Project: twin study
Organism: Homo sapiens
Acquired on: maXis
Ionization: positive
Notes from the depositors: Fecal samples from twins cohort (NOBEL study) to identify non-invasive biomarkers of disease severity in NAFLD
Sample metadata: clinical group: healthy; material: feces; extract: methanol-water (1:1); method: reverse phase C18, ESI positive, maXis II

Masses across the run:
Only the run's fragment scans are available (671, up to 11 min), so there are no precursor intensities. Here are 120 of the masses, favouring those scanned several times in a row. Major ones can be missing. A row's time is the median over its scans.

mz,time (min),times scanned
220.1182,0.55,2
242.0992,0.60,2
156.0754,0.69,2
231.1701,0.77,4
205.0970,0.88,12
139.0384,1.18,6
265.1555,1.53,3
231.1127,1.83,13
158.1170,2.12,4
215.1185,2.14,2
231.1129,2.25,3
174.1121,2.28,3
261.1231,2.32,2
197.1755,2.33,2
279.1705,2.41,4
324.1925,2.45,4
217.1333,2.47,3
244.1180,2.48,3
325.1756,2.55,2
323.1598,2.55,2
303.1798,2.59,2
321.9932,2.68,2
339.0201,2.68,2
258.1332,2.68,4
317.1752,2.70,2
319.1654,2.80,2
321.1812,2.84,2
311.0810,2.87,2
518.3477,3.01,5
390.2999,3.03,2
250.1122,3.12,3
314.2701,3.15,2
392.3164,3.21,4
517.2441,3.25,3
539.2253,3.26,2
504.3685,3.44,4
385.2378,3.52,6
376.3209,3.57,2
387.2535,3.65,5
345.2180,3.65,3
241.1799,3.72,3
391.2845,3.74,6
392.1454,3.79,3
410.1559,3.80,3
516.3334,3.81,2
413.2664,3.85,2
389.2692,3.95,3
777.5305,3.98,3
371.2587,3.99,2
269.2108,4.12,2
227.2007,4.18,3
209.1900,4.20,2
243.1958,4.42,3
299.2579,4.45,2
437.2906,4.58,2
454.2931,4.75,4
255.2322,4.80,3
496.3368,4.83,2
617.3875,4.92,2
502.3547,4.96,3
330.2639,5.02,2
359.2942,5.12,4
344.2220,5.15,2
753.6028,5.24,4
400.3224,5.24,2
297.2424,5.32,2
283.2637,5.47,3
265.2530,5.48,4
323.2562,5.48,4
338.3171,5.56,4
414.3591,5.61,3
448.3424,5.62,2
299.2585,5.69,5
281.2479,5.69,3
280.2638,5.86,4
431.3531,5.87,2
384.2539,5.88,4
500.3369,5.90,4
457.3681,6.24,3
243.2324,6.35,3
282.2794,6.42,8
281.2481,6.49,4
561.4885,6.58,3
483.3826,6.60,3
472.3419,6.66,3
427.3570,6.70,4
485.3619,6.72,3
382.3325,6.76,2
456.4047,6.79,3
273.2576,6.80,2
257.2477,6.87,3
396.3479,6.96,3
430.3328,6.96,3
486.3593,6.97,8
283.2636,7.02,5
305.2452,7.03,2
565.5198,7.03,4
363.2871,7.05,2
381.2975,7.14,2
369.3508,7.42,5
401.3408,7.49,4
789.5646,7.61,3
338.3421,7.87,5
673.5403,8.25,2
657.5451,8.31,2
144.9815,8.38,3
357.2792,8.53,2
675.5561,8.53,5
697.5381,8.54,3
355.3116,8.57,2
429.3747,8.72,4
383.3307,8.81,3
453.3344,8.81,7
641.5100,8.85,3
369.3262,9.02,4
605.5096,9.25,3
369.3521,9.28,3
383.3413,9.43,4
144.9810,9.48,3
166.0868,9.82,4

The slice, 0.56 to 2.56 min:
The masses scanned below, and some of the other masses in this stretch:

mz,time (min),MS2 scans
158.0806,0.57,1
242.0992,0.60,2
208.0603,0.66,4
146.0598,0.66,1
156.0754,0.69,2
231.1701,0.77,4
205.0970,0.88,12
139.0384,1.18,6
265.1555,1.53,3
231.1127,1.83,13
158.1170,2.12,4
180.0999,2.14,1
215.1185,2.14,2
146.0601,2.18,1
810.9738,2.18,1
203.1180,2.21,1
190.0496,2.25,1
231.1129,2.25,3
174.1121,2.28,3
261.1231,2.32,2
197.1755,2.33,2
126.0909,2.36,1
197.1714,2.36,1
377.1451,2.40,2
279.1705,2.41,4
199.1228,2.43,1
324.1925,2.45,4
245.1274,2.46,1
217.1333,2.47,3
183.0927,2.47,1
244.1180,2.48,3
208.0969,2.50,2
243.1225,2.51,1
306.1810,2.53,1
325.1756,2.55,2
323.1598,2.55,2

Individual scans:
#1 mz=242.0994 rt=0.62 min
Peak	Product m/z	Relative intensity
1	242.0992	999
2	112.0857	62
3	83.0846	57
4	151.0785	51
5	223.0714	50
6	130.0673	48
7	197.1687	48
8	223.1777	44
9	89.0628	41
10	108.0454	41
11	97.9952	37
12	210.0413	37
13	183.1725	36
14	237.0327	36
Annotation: Composition C9H17NNaO5+; not identified further. Another ion of the same compound would help confirm this.

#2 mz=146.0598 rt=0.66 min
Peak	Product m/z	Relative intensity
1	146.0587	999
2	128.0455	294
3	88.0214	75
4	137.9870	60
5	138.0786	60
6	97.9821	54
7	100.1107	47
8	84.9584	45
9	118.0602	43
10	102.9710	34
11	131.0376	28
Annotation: Best ion formula, uncertain: C9H8NO+.

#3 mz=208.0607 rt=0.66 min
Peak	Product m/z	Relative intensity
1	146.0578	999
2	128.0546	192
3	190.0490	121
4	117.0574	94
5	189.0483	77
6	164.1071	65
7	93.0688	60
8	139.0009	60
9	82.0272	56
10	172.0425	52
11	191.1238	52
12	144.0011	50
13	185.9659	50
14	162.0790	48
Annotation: Composition C10H10NO4+; not identified further. A better scan would help confirm this.

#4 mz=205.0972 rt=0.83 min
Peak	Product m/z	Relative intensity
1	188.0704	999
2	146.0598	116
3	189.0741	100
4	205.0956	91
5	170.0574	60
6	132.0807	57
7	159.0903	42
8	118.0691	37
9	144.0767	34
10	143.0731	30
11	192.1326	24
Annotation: [M+H]+ of Tryptophan (C11H12N2O2); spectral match. NC(Cc1c[nH]c2ccccc12)C(=O)O The isomer O=C(O)CNCc1c[nH]c2ccccc12 fits about as well. Belongs to Indoles and derivatives.
Peak assignments: m/z 132.0807 C9H10N+ (C2H3NO2 lost); m/z 146.0598 C9H8NO+ (C2H5NO lost); m/z 159.0903 C10H11N2+ (CH2O2 lost); m/z 188.0704 C11H10NO2+ (NH3 lost); m/z 205.0956 precursor

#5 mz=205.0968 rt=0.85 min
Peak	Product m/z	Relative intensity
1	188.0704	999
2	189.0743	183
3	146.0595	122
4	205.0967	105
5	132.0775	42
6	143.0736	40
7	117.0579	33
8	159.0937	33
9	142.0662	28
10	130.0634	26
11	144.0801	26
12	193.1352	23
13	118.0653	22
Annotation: [M+H]+ of C11H12N2O2, probably Tryptophan, NC(Cc1c[nH]c2ccccc12)C(=O)O. Likely class: Indoles and derivatives. A better scan would help confirm this.
Structure candidates for C11H12N2O2 [M+H]+, most likely first: 0.87 Tryptophan, NC(Cc1c[nH]c2ccccc12)C(=O)O; 0.13 none of these
Peak assignments: m/z 146.0595 C9H8NO+ (C2H5NO lost); m/z 188.0704 C11H10NO2+ (NH3 lost); m/z 205.0967 precursor

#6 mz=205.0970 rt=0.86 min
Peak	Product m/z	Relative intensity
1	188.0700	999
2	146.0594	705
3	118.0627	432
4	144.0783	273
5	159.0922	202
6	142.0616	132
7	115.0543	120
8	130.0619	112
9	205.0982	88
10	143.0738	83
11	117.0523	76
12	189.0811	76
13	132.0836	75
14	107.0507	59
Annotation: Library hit: Tryptophan; C11H12N2O2; [M+H]+; NC(Cc1c[nH]c2ccccc12)C(=O)O. Compound class: Organoheterocyclic compounds / Indoles and derivatives.
Peak assignments: m/z 115.0543 C9H7+ (C2H6N2O2 lost); m/z 146.0594 C9H8NO+ (C2H5NO lost); m/z 159.0922 C10H11N2+ tryptophan immonium; m/z 188.0700 C11H10NO2+ (NH3 lost); m/z 205.0982 precursor

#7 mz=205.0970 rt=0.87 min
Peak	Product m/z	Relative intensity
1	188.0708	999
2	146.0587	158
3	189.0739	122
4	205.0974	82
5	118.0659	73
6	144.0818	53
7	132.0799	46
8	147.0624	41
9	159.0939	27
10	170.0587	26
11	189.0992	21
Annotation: Level 2: Tryptophan | C11H12N2O2 | [M+H]+ | NC(Cc1c[nH]c2ccccc12)C(=O)O The isomer O=C(O)CNCc1c[nH]c2ccccc12 fits about as well. Belongs to Organoheterocyclic compounds > Indoles and derivatives.
Peak assignments: m/z 132.0799 C9H10N+ (C2H3NO2 lost); m/z 146.0587 C9H8NO+ (C2H5NO lost); m/z 170.0587 C11H8NO+ (H2O + NH3 lost); m/z 188.0708 C11H10NO2+ (NH3 lost); m/z 205.0974 precursor

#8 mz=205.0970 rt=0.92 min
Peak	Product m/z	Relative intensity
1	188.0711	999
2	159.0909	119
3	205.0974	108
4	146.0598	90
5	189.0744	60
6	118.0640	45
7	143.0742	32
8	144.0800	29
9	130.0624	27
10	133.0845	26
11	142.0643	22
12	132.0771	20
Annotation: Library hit: Tryptophan; C11H12N2O2; [M+H]+; NC(Cc1c[nH]c2ccccc12)C(=O)O. Ambiguous: O=C(O)CNCc1c[nH]c2ccccc12 fits too. Belongs to Organoheterocyclic compounds / Indoles and derivatives.
Peak assignments: m/z 118.0640 C8H8N+ (C3H5NO2 lost); m/z 144.0800 C10H10N+ (CH3NO2 lost); m/z 146.0598 C9H8NO+ (C2H5NO lost); m/z 159.0909 C10H11N2+ (CH2O2 lost); m/z 188.0711 C11H10NO2+ (NH3 lost); m/z 205.0974 precursor

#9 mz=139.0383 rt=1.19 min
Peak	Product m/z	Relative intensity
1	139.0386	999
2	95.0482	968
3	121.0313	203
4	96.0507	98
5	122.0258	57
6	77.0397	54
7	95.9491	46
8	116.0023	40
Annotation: [M+H]+ of C7H6O3, probably 4-Hydroxybenzoic acid, O=C(O)c1ccc(O)cc1. A better scan would help confirm this.
Structure candidates for C7H6O3 [M+H]+, most likely first: 0.73 4-Hydroxybenzoic acid, O=C(O)c1ccc(O)cc1; 0.06 3-hydroxybenzoic acid, O=C(O)c1cccc(O)c1; 0.21 none of these
Peak assignments: m/z 95.0482 C6H7O+ (CO2 lost); m/z 139.0386 precursor

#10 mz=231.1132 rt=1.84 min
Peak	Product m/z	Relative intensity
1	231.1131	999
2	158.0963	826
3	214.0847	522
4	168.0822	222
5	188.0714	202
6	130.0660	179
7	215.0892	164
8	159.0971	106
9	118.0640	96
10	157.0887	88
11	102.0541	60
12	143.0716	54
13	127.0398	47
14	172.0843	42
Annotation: [M+H]+ of C13H14N2O2, probably Tetrahydroharman-3-carboxylic acid, CC1NC(C(=O)O)Cc2c1[nH]c1ccccc21. Likely class: Harmala alkaloids. A better scan would help confirm this.
Structure candidates for C13H14N2O2 [M+H]+, most likely first: 0.79 Tetrahydroharman-3-carboxylic acid, CC1NC(C(=O)O)Cc2c1[nH]c1ccccc21; 0.21 none of these
Peak assignments: m/z 102.0541 C4H8NO2+; m/z 118.0640 C8H8N+; m/z 157.0887 C11H11N+•; m/z 158.0963 C11H12N+ (C2H3NO2 lost); m/z 214.0847 C13H12NO2+ (NH3 lost); m/z 231.1131 precursor

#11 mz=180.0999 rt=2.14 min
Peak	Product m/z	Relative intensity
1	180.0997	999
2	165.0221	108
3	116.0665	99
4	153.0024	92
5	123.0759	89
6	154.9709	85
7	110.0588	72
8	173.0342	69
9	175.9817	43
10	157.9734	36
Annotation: Best ion formula, uncertain: C8H15NNaO2+. Another ion of the same compound would help confirm this.

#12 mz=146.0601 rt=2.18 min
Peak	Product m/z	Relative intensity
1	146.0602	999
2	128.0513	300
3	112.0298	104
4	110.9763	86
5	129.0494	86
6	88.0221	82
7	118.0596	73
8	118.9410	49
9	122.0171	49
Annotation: Composition C9H8NO+; not identified further. A better scan would help confirm this.

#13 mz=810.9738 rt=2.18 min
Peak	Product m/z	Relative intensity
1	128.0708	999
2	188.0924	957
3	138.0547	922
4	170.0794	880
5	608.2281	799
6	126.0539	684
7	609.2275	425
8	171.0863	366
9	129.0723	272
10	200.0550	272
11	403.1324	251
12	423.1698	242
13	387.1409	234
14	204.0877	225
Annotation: Low-mass fragments fit 138.0547 C7H8NO2+, 128.0708 C6H10NO2+.

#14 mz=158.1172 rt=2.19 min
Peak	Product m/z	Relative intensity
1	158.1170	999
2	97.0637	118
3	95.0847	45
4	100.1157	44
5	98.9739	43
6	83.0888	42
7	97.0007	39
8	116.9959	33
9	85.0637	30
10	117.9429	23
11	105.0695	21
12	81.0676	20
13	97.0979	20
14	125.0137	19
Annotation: Composition C8H16NO2+; not identified further.

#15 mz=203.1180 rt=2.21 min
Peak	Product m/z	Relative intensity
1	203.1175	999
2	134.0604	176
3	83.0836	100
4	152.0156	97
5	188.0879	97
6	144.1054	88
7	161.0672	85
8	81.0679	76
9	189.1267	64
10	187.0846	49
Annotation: C12H15N2O+; most likely C12H14N2O as [M+H]+. No structure assigned.

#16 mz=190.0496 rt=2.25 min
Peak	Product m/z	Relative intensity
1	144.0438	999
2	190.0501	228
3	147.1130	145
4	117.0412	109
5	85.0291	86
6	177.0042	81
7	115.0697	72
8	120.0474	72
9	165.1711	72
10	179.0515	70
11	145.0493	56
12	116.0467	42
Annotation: C10H8NO3+; most likely C10H7NO3 as [M+H]+. No structure assigned.
Structure candidates for C10H7NO3 [M+H]+, most likely first: 0.32 Kynurenic acid, O=C(O)c1cc(=O)c2ccccc2[nH]1; 0.04 8-hydroxy-2-quinolinecarboxylic acid, O=C(O)c1ccc2cccc(O)c2n1; 0.64 none of these
Peak assignments: m/z 85.0291 C4H5O2+; m/z 144.0438 C9H6NO+ (CH2O2 lost); m/z 190.0501 precursor

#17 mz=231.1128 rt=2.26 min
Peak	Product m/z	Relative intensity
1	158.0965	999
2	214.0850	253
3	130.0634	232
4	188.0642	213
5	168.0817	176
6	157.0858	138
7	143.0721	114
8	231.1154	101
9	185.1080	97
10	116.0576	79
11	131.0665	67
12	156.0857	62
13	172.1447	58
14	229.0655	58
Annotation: C13H15N2O2+; most likely C13H14N2O2 as [M+H]+. No structure assigned.
Structure candidates for C13H14N2O2 [M+H]+, most likely first: 0.34 Tetrahydroharman-3-carboxylic acid, CC1NC(C(=O)O)Cc2c1[nH]c1ccccc21; 0.66 none of these
Peak assignments: m/z 143.0721 C10H9N+•; m/z 158.0965 C11H12N+ (C2H3NO2 lost); m/z 214.0850 C13H12NO2+ (NH3 lost)

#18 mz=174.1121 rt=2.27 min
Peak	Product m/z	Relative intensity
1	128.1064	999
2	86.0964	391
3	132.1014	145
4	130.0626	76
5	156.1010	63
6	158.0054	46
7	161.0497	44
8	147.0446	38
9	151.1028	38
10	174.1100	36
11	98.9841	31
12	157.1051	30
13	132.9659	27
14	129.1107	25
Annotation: [M+H]+ of C8H15NO3. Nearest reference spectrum N-acetyl-l-leucine, CC(=O)NC(CC(C)C)C(=O)O; the fit is partial, so an isomer is as likely. The spectrum does not separate it from N-Acetyl-D-allo-isoleucine (CCC(C)C(NC(C)=O)C(=O)O). Class: Organic acids and derivatives > Carboxylic acids and derivatives.
Peak assignments: m/z 86.0964 C5H12N+ (C3H4O3 lost); m/z 128.1064 C7H14NO+ (CH2O2 lost); m/z 132.1014 C6H14NO2+ (C2H2O lost); m/z 156.1010 C8H14NO2+ (H2O lost); m/z 174.1100 precursor

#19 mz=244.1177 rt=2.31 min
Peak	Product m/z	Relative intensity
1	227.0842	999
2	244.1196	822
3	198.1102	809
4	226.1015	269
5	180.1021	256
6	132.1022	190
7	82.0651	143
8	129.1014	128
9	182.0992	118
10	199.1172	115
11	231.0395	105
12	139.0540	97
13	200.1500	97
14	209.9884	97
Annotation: Precursor loses CH2O2 + H2O to 180.1021, C6H10O5 to 82.0651. Low-mass fragments fit 132.1022 C6H14NO2+, 82.0651 C5H8N+.

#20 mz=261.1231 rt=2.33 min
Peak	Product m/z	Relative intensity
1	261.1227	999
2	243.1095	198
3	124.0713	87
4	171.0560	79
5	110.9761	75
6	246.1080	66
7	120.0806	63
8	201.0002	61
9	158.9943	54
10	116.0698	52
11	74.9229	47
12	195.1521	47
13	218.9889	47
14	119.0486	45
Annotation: Best ion formula, uncertain: C14H17N2O3+.

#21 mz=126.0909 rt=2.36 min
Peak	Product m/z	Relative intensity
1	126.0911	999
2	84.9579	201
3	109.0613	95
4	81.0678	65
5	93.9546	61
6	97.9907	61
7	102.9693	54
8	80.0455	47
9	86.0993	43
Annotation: Composition C7H12NO+; not identified further. A better scan would help confirm this.

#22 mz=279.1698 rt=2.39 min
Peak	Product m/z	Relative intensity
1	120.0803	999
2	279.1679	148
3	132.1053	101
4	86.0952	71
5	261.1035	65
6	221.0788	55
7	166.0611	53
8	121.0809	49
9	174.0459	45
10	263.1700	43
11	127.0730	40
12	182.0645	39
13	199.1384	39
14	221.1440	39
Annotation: C15H23N2O3+; most likely C15H22N2O3 as [M+H]+. No structure assigned. Likely class: Carboxylic acids and derivatives.
Structure candidates for C15H22N2O3 [M+H]+, most likely first: 0.15 H-Phe-Leu-OH, CC(C)CC(NC(=O)C(N)Cc1ccccc1)C(=O)O; 0.05 Phenylalanylisoleucine, CCC(C)C(NC(=O)C(N)Cc1ccccc1)C(=O)O; 0.80 none of these
Peak assignments: m/z 120.0803 C8H10N+; m/z 279.1679 precursor

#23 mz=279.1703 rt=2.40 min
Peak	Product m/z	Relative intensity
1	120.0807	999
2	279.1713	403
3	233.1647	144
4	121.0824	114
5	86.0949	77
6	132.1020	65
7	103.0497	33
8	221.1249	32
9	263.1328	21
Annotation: C15H23N2O3+; most likely C15H22N2O3 as [M+H]+. No structure assigned. Likely class: Carboxylic acids and derivatives. A better scan would help confirm this.
Structure candidates for C15H22N2O3 [M+H]+, most likely first: 0.16 H-Phe-Leu-OH, CC(C)CC(NC(=O)C(N)Cc1ccccc1)C(=O)O; 0.05 Phenylalanylisoleucine, CCC(C)C(NC(=O)C(N)Cc1ccccc1)C(=O)O; 0.79 none of these
Peak assignments: m/z 120.0807 C8H10N+; m/z 132.1020 C6H14NO2+; m/z 233.1647 C14H21N2O+ (CH2O2 lost); m/z 279.1713 precursor

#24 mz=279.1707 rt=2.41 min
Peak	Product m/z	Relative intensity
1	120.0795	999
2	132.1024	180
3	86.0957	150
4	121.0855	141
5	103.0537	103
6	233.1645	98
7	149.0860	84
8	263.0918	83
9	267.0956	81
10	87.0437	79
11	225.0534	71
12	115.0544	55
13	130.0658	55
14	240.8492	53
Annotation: C15H23N2O3+; most likely C15H22N2O3 as [M+H]+. No structure assigned. Likely class: Carboxylic acids and derivatives.
Peak assignments: m/z 86.0957 C5H12N+; m/z 87.0437 C4H7O2+; m/z 103.0537 C8H7+; m/z 115.0544 C9H7+; m/z 120.0795 C8H10N+; m/z 132.1024 C6H14NO2+; m/z 233.1645 C14H21N2O+ (CH2O2 lost)

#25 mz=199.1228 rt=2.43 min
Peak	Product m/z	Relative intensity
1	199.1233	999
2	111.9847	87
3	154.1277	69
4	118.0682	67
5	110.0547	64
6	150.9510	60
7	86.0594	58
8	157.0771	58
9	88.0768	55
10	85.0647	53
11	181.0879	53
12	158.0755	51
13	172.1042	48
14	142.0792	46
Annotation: Best ion formula, uncertain: C13H15N2+. Another ion of the same compound would help confirm this.

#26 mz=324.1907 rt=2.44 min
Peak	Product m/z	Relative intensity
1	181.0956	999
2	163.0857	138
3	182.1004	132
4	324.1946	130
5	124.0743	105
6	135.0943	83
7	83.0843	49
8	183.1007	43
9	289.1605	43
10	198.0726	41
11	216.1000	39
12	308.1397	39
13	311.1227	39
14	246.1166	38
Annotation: Best ion formula, uncertain: C16H26N3O4+. A better scan would help confirm this.

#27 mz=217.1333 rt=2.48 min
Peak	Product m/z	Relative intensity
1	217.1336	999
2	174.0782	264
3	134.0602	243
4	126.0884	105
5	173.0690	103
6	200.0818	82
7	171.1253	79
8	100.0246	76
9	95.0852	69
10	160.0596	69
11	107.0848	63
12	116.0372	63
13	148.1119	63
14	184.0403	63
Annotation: Best ion formula, uncertain: C13H17N2O+.
Peak assignments: m/z 95.0852 C7H11+; m/z 107.0848 C8H11+; m/z 116.0372 C7H4N2+•; m/z 134.0602 C8H8NO+ (C5H9N lost); m/z 148.1119 C10H14N+ (C3H3NO lost); m/z 174.0782 C10H10N2O+•; m/z 217.1336 precursor

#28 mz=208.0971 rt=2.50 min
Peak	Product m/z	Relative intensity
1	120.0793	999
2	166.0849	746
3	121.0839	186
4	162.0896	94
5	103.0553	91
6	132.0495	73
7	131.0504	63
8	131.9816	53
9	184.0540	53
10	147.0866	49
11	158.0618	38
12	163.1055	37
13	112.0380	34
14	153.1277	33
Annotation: Composition C11H14NO3+; not identified further. A better scan would help confirm this.

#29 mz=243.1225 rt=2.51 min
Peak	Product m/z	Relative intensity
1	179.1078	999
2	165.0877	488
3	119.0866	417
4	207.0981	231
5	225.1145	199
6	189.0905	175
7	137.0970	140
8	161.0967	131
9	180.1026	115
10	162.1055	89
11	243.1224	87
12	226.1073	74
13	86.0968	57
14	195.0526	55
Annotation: Best ion formula, uncertain: C12H19O5+.

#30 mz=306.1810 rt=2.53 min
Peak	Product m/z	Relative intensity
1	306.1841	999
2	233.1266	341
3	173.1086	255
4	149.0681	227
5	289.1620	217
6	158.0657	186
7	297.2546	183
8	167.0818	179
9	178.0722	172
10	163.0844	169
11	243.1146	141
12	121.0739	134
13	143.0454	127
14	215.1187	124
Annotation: Unknown.

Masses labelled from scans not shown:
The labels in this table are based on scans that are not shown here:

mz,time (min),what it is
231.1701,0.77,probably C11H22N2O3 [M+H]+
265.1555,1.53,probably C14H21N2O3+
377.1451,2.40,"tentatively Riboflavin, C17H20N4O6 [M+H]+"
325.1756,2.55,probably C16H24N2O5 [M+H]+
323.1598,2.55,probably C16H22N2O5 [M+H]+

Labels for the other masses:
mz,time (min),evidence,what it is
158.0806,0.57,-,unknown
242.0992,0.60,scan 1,probably C9H17NNaO5+
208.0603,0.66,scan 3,probably C10H10NO4+
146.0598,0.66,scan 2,tentatively C9H8NO+
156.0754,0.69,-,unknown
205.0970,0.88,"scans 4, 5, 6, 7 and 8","putatively Tryptophan or an isomer, C11H12N2O2 [M+H]+"
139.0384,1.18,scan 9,"likely 4-Hydroxybenzoic acid, C7H6O3 [M+H]+"
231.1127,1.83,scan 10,"likely Tetrahydroharman-3-carboxylic acid, C13H14N2O2 [M+H]+"
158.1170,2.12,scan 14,probably C8H16NO2+
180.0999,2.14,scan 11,tentatively C8H15NNaO2+
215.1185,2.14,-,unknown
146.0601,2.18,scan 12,probably C9H8NO+
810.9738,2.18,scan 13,unknown
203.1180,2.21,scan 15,probably C12H14N2O [M+H]+
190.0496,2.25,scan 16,probably C10H7NO3 [M+H]+
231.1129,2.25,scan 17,probably C13H14N2O2 [M+H]+
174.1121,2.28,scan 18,"tentatively N-acetyl-l-leucine or an isomer, C8H15NO3 [M+H]+"
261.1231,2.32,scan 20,tentatively C14H17N2O3+
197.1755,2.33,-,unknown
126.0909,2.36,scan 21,probably C7H12NO+
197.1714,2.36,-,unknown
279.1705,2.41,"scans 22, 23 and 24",probably C15H22N2O3 [M+H]+
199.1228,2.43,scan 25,tentatively C13H15N2+
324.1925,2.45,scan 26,tentatively C16H26N3O4+
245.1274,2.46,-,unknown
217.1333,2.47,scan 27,tentatively C13H17N2O+
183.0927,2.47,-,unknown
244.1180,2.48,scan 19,unknown
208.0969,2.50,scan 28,probably C11H14NO3+
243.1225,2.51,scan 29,tentatively C12H19O5+
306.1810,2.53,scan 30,unknown